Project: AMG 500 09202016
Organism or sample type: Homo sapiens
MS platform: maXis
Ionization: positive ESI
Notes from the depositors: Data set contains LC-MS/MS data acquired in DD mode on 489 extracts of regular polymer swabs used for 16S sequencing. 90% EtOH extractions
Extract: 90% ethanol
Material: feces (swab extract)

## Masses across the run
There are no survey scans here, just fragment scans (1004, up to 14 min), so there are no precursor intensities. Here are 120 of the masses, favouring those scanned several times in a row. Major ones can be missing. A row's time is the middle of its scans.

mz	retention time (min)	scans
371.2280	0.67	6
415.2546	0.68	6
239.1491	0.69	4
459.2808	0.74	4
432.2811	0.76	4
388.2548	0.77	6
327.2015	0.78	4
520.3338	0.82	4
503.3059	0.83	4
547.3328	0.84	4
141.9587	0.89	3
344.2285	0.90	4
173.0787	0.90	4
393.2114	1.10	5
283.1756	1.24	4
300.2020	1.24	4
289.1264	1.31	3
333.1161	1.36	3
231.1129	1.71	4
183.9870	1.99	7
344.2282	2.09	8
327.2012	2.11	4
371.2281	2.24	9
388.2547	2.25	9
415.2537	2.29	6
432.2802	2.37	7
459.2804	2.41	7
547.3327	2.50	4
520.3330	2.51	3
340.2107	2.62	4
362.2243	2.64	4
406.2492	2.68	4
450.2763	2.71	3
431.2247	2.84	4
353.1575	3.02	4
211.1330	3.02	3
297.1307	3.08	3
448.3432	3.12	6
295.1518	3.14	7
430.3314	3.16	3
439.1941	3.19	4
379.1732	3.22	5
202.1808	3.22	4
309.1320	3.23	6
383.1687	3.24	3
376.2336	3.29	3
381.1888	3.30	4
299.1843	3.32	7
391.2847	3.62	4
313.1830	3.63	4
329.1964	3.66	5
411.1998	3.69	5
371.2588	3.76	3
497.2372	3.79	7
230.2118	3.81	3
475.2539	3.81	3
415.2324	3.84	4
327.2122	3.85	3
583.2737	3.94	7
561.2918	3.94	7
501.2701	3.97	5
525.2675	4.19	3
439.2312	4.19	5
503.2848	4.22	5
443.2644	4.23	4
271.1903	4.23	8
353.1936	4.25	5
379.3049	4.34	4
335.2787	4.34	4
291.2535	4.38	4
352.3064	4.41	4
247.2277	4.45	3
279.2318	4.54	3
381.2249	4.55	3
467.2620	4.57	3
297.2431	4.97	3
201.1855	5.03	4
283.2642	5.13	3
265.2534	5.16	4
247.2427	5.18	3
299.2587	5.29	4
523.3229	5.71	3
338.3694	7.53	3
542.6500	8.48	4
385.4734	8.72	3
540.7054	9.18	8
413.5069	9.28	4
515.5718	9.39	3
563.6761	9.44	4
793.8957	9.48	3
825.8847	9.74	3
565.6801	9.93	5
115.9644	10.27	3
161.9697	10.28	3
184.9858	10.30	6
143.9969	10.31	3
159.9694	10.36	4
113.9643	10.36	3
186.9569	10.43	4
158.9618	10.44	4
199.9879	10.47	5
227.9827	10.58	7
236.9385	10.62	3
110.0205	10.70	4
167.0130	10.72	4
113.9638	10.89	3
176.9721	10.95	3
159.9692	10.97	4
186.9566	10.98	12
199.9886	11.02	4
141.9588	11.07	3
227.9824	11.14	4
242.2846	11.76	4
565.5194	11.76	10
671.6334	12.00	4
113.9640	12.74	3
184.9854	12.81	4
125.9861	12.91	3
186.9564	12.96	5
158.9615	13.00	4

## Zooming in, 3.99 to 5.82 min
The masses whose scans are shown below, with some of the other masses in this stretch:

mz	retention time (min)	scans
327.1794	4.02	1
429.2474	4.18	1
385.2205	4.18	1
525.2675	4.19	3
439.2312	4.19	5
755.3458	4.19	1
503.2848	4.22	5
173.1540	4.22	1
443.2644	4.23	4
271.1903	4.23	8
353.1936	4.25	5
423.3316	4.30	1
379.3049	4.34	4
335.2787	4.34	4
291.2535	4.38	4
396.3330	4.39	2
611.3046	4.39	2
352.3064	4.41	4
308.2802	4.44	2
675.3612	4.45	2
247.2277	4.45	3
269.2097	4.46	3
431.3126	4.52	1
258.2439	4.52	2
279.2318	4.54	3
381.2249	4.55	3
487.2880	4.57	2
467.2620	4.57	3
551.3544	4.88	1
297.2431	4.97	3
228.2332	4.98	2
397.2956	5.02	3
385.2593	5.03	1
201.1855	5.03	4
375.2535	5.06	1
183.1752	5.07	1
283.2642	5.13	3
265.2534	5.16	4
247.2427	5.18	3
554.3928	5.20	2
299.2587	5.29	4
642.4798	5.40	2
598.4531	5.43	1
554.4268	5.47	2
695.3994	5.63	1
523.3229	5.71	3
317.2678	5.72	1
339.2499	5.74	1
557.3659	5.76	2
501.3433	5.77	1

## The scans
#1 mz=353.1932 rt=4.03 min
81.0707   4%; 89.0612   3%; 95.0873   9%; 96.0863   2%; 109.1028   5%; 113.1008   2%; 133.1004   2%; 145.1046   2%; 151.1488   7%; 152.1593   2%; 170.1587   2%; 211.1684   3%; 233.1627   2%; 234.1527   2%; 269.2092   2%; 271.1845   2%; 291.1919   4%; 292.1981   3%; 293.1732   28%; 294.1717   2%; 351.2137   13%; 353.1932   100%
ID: Best ion formula, uncertain: C17H30NaO6+. This scan alone may not settle the call.
Peak formulas, by exact mass:
  353.1932: precursor
  291.1919: C16H28NaO3+ (CH2O3 lost)
  211.1684: C13H23O2+ (C4H7NaO4 lost)
  151.1488: C11H19+
  133.1004: C10H13+
  81.0707: C6H9+

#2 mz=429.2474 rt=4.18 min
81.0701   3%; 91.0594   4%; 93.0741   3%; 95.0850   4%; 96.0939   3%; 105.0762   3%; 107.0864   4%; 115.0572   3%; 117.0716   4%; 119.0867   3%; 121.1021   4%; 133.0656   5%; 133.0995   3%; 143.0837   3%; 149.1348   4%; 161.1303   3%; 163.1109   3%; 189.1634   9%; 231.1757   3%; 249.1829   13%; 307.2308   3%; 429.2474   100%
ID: Best ion formula, uncertain: C22H37O8+.

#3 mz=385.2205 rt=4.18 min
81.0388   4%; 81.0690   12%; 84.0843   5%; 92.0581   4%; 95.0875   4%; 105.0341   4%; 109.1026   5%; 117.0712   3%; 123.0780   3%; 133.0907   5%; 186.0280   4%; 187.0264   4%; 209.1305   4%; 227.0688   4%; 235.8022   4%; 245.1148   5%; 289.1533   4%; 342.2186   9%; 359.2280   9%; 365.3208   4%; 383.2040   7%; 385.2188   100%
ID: Low-mass fragments fit 81.0690 C6H9+.

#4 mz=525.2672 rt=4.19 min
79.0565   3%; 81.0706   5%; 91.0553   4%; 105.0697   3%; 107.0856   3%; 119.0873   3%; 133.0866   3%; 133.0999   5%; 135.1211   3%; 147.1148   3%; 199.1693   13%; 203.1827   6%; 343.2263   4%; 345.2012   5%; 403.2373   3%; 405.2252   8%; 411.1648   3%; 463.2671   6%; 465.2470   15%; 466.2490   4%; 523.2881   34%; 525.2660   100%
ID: Neutral losses: C2H4O2 to 465.2470, C6H12O6 to 345.2012. Low-mass fragments fit 133.0866 C6H13O3+, 107.0856 C8H11+, 105.0697 C8H9+, 81.0706 C6H9+.

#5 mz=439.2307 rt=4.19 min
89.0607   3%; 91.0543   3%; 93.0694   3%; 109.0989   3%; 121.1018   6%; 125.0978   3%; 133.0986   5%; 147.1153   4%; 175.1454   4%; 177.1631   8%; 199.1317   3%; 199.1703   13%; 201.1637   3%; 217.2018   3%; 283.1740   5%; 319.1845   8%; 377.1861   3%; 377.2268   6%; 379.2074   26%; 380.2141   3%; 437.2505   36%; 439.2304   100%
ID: Best ion formula, uncertain: C21H36NaO8+. This scan alone may not settle the call.

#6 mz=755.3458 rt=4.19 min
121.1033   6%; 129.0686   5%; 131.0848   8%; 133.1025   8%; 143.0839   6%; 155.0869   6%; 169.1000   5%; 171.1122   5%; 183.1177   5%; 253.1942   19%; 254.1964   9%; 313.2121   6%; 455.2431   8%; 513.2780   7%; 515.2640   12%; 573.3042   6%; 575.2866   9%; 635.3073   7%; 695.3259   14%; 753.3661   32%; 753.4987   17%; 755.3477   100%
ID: Neutral losses: C2H4O2 to 695.3259. Low-mass fragments fit 131.0848 C10H11+.

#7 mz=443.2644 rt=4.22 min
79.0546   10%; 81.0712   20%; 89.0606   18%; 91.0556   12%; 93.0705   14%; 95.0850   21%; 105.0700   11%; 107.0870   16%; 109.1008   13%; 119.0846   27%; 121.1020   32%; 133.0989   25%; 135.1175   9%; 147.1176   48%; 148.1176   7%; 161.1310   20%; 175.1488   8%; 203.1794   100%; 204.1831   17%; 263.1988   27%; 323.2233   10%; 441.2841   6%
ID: Ion C23H39O8+, likely [M+H]+ of C23H38O8; structure open.
Peak formulas, by exact mass:
  323.2233: C19H31O4+ (C4H8O4 lost)
  263.1988: C17H27O2+ (C6H12O6 lost)
  203.1794: C15H23+
  175.1488: C13H19+
  147.1176: C11H15+
  135.1175: C10H15+
  121.1020: C9H13+
  119.0846: C9H11+
  109.1008: C8H13+
  105.0700: C8H9+
  95.0850: C7H11+
  93.0705: C7H9+
  89.0606: C4H9O2+
  79.0546: C6H7+

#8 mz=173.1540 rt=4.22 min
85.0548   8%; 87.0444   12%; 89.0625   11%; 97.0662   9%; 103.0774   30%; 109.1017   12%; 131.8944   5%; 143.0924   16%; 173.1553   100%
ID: Low-mass fragments fit 87.0444 C4H7O2+.

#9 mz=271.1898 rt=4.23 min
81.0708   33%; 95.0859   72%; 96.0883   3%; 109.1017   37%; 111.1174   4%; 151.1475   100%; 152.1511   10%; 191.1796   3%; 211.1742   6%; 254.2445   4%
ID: Ion C15H27O4+, likely [M+H]+ of C15H26O4; structure open.
Ranked candidates for C15H26O4 [M+H]+:
  [(Z)-2-acetyloxyundec-5-enyl] acetate, CCCCCC=CCCC(COC(C)=O)OC(C)=O, p=0.08
  CC(=O)OCCC1C(C)(C)CCCC1(C)OC(C)=O, p=0.04
  CCCCCC=CCC(CCOC(C)=O)OC(C)=O (in silico), p=0.03
  something else, p=0.85
Peak formulas, by exact mass:
  151.1475: C11H19+ (C4H8O4 lost)
  109.1017: C8H13+ (C7H14O4 lost)
  95.0859: C7H11+ (C8H16O4 lost)
  81.0708: C6H9+ (C9H18O4 lost)

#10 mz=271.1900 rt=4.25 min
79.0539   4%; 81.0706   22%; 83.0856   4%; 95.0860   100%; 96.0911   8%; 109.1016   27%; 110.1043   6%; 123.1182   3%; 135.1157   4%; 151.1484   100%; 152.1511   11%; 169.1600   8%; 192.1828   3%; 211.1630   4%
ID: Ion C15H27O4+, likely [M+H]+ of C15H26O4; structure open.
Ranked candidates for C15H26O4 [M+H]+:
  [(Z)-2-acetyloxyundec-5-enyl] acetate, CCCCCC=CCCC(COC(C)=O)OC(C)=O, p=0.08
  CC(=O)OCCC1C(C)(C)CCCC1(C)OC(C)=O, p=0.04
  CCCCCC=CCC(CCOC(C)=O)OC(C)=O (in silico), p=0.03
  something else, p=0.85
Peak formulas, by exact mass:
  151.1484: C11H19+ (C4H8O4 lost)
  135.1157: C10H15+ (C5H12O4 lost)
  109.1016: C8H13+ (C7H14O4 lost)
  95.0860: C7H11+ (C8H16O4 lost)
  83.0856: C6H11+ (C9H16O4 lost)
  81.0706: C6H9+ (C9H18O4 lost)
  79.0539: C6H7+ (C9H20O4 lost)

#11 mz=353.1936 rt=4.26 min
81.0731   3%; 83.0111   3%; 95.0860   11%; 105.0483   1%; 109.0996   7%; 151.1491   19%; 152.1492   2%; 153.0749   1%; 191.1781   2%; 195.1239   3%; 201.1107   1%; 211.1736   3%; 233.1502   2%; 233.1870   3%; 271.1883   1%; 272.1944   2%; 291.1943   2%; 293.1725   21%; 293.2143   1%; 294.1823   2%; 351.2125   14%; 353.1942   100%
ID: Ion C17H30NaO6+, likely [M+Na]+ of C17H30O6; structure open.
Ranked candidates for C17H30O6 [M+Na]+:
  (3,7-diacetyloxy-2,8-dimethylnonan-5-yl) acetate, CC(=O)OC(CC(OC(C)=O)C(C)C)CC(OC(C)=O)C(C)C, p=0.11
  2,2-bis(acetyloxymethyl)nonyl acetate, CCCCCCCC(COC(C)=O)(COC(C)=O)COC(C)=O, p=0.11
  something else, p=0.78
Peak formulas, by exact mass:
  353.1942: precursor
  293.1725: C15H26NaO4+ (C2H4O2 lost)
  291.1943: C16H28NaO3+ (CH2O3 lost)
  233.1870: C14H26NaO+ (C3H4O5 lost)
  233.1502: C13H22NaO2+ (C4H8O4 lost)
  191.1781: C14H23+ (C3H7NaO6 lost)
  153.0749: C5H13O5+
  95.0860: C7H11+
  83.0111: C2H4NaO2+

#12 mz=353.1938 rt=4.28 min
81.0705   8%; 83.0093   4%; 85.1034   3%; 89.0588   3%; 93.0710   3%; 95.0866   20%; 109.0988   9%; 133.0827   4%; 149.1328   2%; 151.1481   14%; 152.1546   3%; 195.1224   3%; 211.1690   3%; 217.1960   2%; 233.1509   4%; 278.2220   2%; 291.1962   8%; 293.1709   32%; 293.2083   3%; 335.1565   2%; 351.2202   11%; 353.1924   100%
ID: Ion C17H30NaO6+, likely [M+Na]+ of C17H30O6; structure open.
Ranked candidates for C17H30O6 [M+Na]+:
  CCCCCCCCC(OC(C)=O)C(COC(C)=O)OC(C)=O (in silico), p=0.05
  2,2-bis(acetyloxymethyl)nonyl acetate, CCCCCCCC(COC(C)=O)(COC(C)=O)COC(C)=O, p=0.05
  something else, p=0.90
Peak formulas, by exact mass:
  353.1924: precursor
  293.1709: C15H26NaO4+ (C2H4O2 lost)
  233.1509: C13H22NaO2+ (C4H8O4 lost)
  217.1960: C16H25+
  211.1690: C13H23O2+ (C4H7NaO4 lost)
  195.1224: C8H19O5+ (C9H11NaO lost)
  151.1481: C11H19+
  149.1328: C11H17+
  89.0588: C4H9O2+
  83.0093: C2H4NaO2+
  81.0705: C6H9+

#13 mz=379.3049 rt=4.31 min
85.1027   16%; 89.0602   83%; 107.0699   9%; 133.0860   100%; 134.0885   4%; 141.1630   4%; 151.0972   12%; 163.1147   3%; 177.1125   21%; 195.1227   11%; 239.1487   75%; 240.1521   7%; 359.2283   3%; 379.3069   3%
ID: Ion C20H43O6+, likely [M+H]+ of C20H42O6; structure open. Likely class: Organooxygen compounds.
Ranked candidates for C20H42O6 [M+H]+:
  2-[2-[2-[2-(2-decoxyethoxy)ethoxy]ethoxy]ethoxy]ethanol, CCCCCCCCCCOCCOCCOCCOCCOCCO, p=0.43
  CCCCCCCCC(C)OCCOCCOCCOCCOCCO, p=0.17
  CCCCCCC(C)CCOCCOCCOCCOCCOCCO, p=0.04
  something else, p=0.36
Peak formulas, by exact mass:
  379.3069: precursor
  239.1487: C10H23O6+ (C10H20 lost)
  195.1227: C8H19O5+ (C12H24O lost)
  177.1125: C8H17O4+
  151.0972: C6H15O4+
  133.0860: C6H13O3+
  107.0699: C4H11O3+
  89.0602: C4H9O2+

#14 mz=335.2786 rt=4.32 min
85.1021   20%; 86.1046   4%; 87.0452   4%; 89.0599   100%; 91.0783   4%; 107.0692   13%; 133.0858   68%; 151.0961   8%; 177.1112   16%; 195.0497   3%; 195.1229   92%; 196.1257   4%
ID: Tentatively 2-[2-[2-(2-decoxyethoxy)ethoxy]ethoxy]ethanol, CCCCCCCCCCOCCOCCOCCOCCO or a related isomer (C18H38O5, [M+H]+).
Peak formulas, by exact mass:
  195.1229: C8H19O5+ (C10H20 lost)
  151.0961: C6H15O4+ (C12H24O lost)
  107.0692: C4H11O3+
  85.1021: C6H13+

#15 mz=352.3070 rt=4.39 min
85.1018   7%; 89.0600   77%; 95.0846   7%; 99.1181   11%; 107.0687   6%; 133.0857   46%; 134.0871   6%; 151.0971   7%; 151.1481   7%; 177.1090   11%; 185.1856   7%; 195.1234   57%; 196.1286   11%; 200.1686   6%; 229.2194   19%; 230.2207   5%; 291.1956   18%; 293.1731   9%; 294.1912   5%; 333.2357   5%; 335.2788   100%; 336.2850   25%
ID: Comes out with scan 14, and the two masses fit one molecule, C18H38O5, as [M+H]+ there and [M+NH4]+ here. That would make the ion C18H42NO5+.
Ranked candidates for C18H38O5 [M+NH4]+:
  2-[2-[2-(2-decoxyethoxy)ethoxy]ethoxy]ethanol, CCCCCCCCCCOCCOCCOCCOCCO, p=0.37
  2-[2-[2-[2-(8-methylnonoxy)ethoxy]ethoxy]ethoxy]ethanol, CC(C)CCCCCCCOCCOCCOCCOCCO, p=0.05
  something else, p=0.58
Peak formulas, by exact mass:
  335.2788: C18H39O5+ (NH3 lost)
  195.1234: C8H19O5+ (C10H23N lost)
  151.1481: C11H19+
  151.0971: C6H15O4+
  95.0846: C7H11+
  85.1018: C6H13+

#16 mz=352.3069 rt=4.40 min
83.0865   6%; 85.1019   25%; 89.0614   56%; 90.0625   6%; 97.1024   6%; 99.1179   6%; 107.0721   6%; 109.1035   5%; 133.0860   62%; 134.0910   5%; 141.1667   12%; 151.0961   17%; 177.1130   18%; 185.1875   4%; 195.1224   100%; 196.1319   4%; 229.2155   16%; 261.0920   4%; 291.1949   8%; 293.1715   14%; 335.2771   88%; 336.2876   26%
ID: Elutes with scan 14, and the two masses fit one molecule, C18H38O5, as [M+H]+ there and [M+NH4]+ here. That would make the ion C18H42NO5+.
Ranked candidates for C18H38O5 [M+NH4]+:
  2-[2-[2-(2-decoxyethoxy)ethoxy]ethoxy]ethanol, CCCCCCCCCCOCCOCCOCCOCCO, p=0.37
  2-[2-[2-[2-(8-methylnonoxy)ethoxy]ethoxy]ethoxy]ethanol, CC(C)CCCCCCCOCCOCCOCCOCCO, p=0.05
  something else, p=0.58
Peak formulas, by exact mass:
  335.2771: C18H39O5+ (NH3 lost)
  195.1224: C8H19O5+ (C10H23N lost)
  151.0961: C6H15O4+
  85.1019: C6H13+

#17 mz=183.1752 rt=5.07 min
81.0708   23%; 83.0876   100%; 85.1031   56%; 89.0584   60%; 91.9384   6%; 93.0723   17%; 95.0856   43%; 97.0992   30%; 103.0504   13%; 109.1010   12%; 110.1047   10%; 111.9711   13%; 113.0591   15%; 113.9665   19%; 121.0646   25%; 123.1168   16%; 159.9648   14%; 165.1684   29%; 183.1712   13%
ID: Best ion formula, uncertain: C12H23O+. Some main peaks are unassigned, so the spectrum may be mixed.

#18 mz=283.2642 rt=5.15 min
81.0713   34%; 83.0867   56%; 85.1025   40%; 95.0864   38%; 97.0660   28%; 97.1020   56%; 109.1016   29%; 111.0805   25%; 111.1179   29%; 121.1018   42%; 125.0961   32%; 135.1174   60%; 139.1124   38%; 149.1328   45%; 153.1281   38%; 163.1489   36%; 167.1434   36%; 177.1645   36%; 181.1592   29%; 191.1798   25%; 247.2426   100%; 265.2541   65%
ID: Ion formula C18H35O2+; adduct and structure open.
Peak formulas, by exact mass:
  247.2426: C18H31+ (2 H2O lost)
  181.1592: C12H21O+ (C6H14O lost)
  167.1434: C11H19O+ (C7H16O lost)
  153.1281: C10H17O+ (C8H18O lost)
  149.1328: C11H17+
  139.1124: C9H15O+ (C9H20O lost)
  135.1174: C10H15+
  125.0961: C8H13O+ (C10H22O lost)
  121.1018: C9H13+
  111.0805: C7H11O+ (C11H24O lost)
  109.1016: C8H13+ (C10H22O2 lost)
  97.1020: C7H13+ (C11H22O2 lost)
  95.0864: C7H11+ (C11H24O2 lost)

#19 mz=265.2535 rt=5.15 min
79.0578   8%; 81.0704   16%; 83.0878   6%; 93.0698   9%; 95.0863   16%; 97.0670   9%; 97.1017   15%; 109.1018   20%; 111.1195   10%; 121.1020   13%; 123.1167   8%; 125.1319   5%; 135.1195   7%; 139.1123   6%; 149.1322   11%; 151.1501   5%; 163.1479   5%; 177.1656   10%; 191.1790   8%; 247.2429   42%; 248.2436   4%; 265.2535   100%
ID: Ion formula C18H33O+; adduct and structure open. Likely class: Fatty Acyls.
Peak formulas, by exact mass:
  265.2535: precursor
  247.2429: C18H31+ (H2O lost)
  191.1790: C14H23+ (C4H10O lost)
  163.1479: C12H19+ (C6H14O lost)
  149.1322: C11H17+ (C7H16O lost)
  139.1123: C9H15O+ (C9H18 lost)
  125.1319: C9H17+ (C9H16O lost)
  123.1167: C9H15+ (C9H18O lost)
  121.1020: C9H13+ (C9H20O lost)
  109.1018: C8H13+ (C10H20O lost)
  97.1017: C7H13+ (C11H20O lost)
  95.0863: C7H11+ (C11H22O lost)
  93.0698: C7H9+ (C11H24O lost)
  81.0704: C6H9+ (C12H24O lost)

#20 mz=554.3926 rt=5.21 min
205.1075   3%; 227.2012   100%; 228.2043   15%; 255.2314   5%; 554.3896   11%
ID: Ion C27H56NO10+, likely [M+NH4]+ of C27H52O10; structure open.
Peak formulas, by exact mass:
  554.3896: precursor
  255.2314: C16H31O2+
  227.2012: C14H27O2+

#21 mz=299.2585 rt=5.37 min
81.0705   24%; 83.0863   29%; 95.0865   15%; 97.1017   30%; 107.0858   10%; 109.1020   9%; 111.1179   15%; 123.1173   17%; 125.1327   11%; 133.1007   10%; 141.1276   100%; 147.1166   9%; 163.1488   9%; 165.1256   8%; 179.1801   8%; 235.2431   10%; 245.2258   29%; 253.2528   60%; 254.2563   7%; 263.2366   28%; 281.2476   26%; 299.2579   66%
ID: Ion formula C18H35O3+; adduct and structure open. Likely class: Fatty Acyls.
Peak formulas, by exact mass:
  299.2579: precursor
  281.2476: C18H33O2+ (H2O lost)
  263.2366: C18H31O+ (2 H2O lost)
  253.2528: C17H33O+ (CH2O2 lost)
  245.2258: C18H29+ (3 H2O lost)
  235.2431: C17H31+ (CH2O2 + H2O lost)
  179.1801: C13H23+ (C5H12O3 lost)
  163.1488: C12H19+
  147.1166: C11H15+
  141.1276: C9H17O+ (C9H18O2 lost)
  133.1007: C10H13+
  125.1327: C9H17+ (C9H18O3 lost)
  123.1173: C9H15+ (C9H20O3 lost)
  109.1020: C8H13+ (C10H22O3 lost)
  107.0858: C8H11+
  97.1017: C7H13+
  95.0865: C7H11+
  83.0863: C6H11+
  81.0705: C6H9+

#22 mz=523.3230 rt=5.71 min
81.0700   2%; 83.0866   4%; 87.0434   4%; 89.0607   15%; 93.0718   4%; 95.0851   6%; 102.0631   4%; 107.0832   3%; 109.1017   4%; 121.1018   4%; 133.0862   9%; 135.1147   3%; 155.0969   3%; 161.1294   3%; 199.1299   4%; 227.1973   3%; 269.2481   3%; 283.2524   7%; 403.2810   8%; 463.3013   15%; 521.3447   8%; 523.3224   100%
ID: Best ion formula, uncertain: C27H48NaO8+. This scan alone may not settle the call.
Peak formulas, by exact mass:
  523.3224: precursor
  463.3013: C25H44NaO6+ (C2H4O2 lost)
  269.2481: C17H33O2+
  199.1299: C9H20NaO3+
  121.1018: C9H13+
  109.1017: C8H13+
  95.0851: C7H11+
  87.0434: C4H7O2+
  81.0700: C6H9+

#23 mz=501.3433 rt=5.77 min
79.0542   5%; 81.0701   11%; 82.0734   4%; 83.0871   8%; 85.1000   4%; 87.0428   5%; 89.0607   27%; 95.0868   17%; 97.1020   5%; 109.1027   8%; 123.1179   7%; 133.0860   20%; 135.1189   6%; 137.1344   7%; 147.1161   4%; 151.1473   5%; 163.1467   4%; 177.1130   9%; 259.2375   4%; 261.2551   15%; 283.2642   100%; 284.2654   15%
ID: Best ion formula, uncertain: C27H49O8+. Another ion of the same compound would help confirm this.
Peak formulas, by exact mass:
  283.2642: C18H35O2+
  151.1473: C11H19+
  97.1020: C7H13+
  81.0701: C6H9+
  79.0542: C6H7+

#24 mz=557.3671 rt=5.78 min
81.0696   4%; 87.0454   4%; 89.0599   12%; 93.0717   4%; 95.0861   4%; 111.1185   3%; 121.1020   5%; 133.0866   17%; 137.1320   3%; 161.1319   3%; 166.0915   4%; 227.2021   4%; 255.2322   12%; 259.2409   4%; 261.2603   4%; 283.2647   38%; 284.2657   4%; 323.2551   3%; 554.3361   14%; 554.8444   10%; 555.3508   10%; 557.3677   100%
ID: Ion formula C28H54NaO9+; adduct and structure open. This scan alone may not settle the call.

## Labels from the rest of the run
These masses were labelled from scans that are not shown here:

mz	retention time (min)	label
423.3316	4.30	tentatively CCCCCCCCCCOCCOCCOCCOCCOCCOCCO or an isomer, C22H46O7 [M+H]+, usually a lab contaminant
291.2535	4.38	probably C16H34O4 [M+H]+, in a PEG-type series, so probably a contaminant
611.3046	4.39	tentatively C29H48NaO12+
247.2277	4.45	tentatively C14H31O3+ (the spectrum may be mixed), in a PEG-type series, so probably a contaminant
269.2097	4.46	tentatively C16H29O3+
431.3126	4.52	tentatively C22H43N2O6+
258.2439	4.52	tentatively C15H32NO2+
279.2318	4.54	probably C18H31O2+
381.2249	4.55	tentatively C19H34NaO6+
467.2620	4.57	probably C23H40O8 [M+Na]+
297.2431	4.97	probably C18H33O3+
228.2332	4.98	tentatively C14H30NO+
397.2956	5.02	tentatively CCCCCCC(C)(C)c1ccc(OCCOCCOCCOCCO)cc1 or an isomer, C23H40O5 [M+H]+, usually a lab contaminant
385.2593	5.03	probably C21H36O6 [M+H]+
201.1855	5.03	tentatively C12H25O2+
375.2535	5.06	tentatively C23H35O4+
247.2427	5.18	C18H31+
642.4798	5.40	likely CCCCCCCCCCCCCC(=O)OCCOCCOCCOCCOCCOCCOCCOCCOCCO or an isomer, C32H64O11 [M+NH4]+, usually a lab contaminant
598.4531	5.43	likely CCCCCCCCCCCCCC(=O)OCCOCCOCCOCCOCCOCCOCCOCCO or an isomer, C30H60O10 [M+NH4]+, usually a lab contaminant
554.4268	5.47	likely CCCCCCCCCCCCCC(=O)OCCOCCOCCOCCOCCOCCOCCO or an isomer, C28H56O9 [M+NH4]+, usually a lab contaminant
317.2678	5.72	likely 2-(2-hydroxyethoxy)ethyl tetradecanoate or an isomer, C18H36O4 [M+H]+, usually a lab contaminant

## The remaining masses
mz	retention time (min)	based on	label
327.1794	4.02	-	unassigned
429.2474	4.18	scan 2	tentatively C22H37O8+
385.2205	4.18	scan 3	unassigned
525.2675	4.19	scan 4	unassigned
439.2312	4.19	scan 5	tentatively C21H36NaO8+
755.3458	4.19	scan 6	unassigned
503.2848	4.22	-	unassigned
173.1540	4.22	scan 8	unassigned
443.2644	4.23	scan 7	probably C23H38O8 [M+H]+
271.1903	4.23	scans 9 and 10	probably C15H26O4 [M+H]+
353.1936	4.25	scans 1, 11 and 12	probably C17H30O6 [M+Na]+
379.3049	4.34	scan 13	probably C20H42O6 [M+H]+, in a PEG-type series, so probably a contaminant
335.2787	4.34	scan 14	tentatively 2-[2-[2-(2-decoxyethoxy)ethoxy]ethoxy]ethanol or an isomer, C18H38O5 [M+H]+, usually a lab contaminant
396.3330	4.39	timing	probably [M+NH4]+ of the molecule that gives 379.3049 (C20H42O6), in a PEG-type series, so probably a contaminant
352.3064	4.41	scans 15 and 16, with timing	probably [M+NH4]+ of the molecule that gives 335.2787 (C18H38O5), usually a lab contaminant
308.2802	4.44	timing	probably [M+NH4]+ of the molecule that gives 291.2535 (C16H34O4), in a PEG-type series, so probably a contaminant
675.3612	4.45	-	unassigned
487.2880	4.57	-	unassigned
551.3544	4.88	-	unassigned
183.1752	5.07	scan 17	tentatively C12H23O+ (the spectrum may be mixed)
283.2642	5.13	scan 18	C18H35O2+
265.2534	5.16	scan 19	C18H33O+
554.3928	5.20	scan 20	probably C27H52O10 [M+NH4]+
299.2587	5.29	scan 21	C18H35O3+
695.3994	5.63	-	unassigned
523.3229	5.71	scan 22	tentatively C27H48NaO8+
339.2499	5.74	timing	probably [M+Na]+ of the molecule that gives 317.2678 (likely 2-(2-hydroxyethoxy)ethyl tetradecanoate or an isomer), usually a lab contaminant
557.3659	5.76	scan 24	probably C28H54NaO9+
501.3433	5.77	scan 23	tentatively C27H49O8+

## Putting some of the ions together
- At 4.34 min, 2 masses probably come from one molecule, C20H42O6, in a PEG-type series, so probably a contaminant: 379.3049 [M+H]+ and 396.3330 [M+NH4]+.
- At 4.34 min, 2 masses probably come from one molecule, tentatively 2-[2-[2-(2-decoxyethoxy)ethoxy]ethoxy]ethanol or an isomer (C18H38O5), usually a lab contaminant: 335.2787 [M+H]+ and 352.3064 [M+NH4]+.
- At 4.38 min, 2 masses probably come from one molecule, C16H34O4, in a PEG-type series, so probably a contaminant: 291.2535 [M+H]+ and 308.2802 [M+NH4]+.
- At 5.72 min, 2 masses probably come from one molecule, likely 2-(2-hydroxyethoxy)ethyl tetradecanoate or an isomer (C18H36O4), usually a lab contaminant: 317.2678 [M+H]+ and 339.2499 [M+Na]+.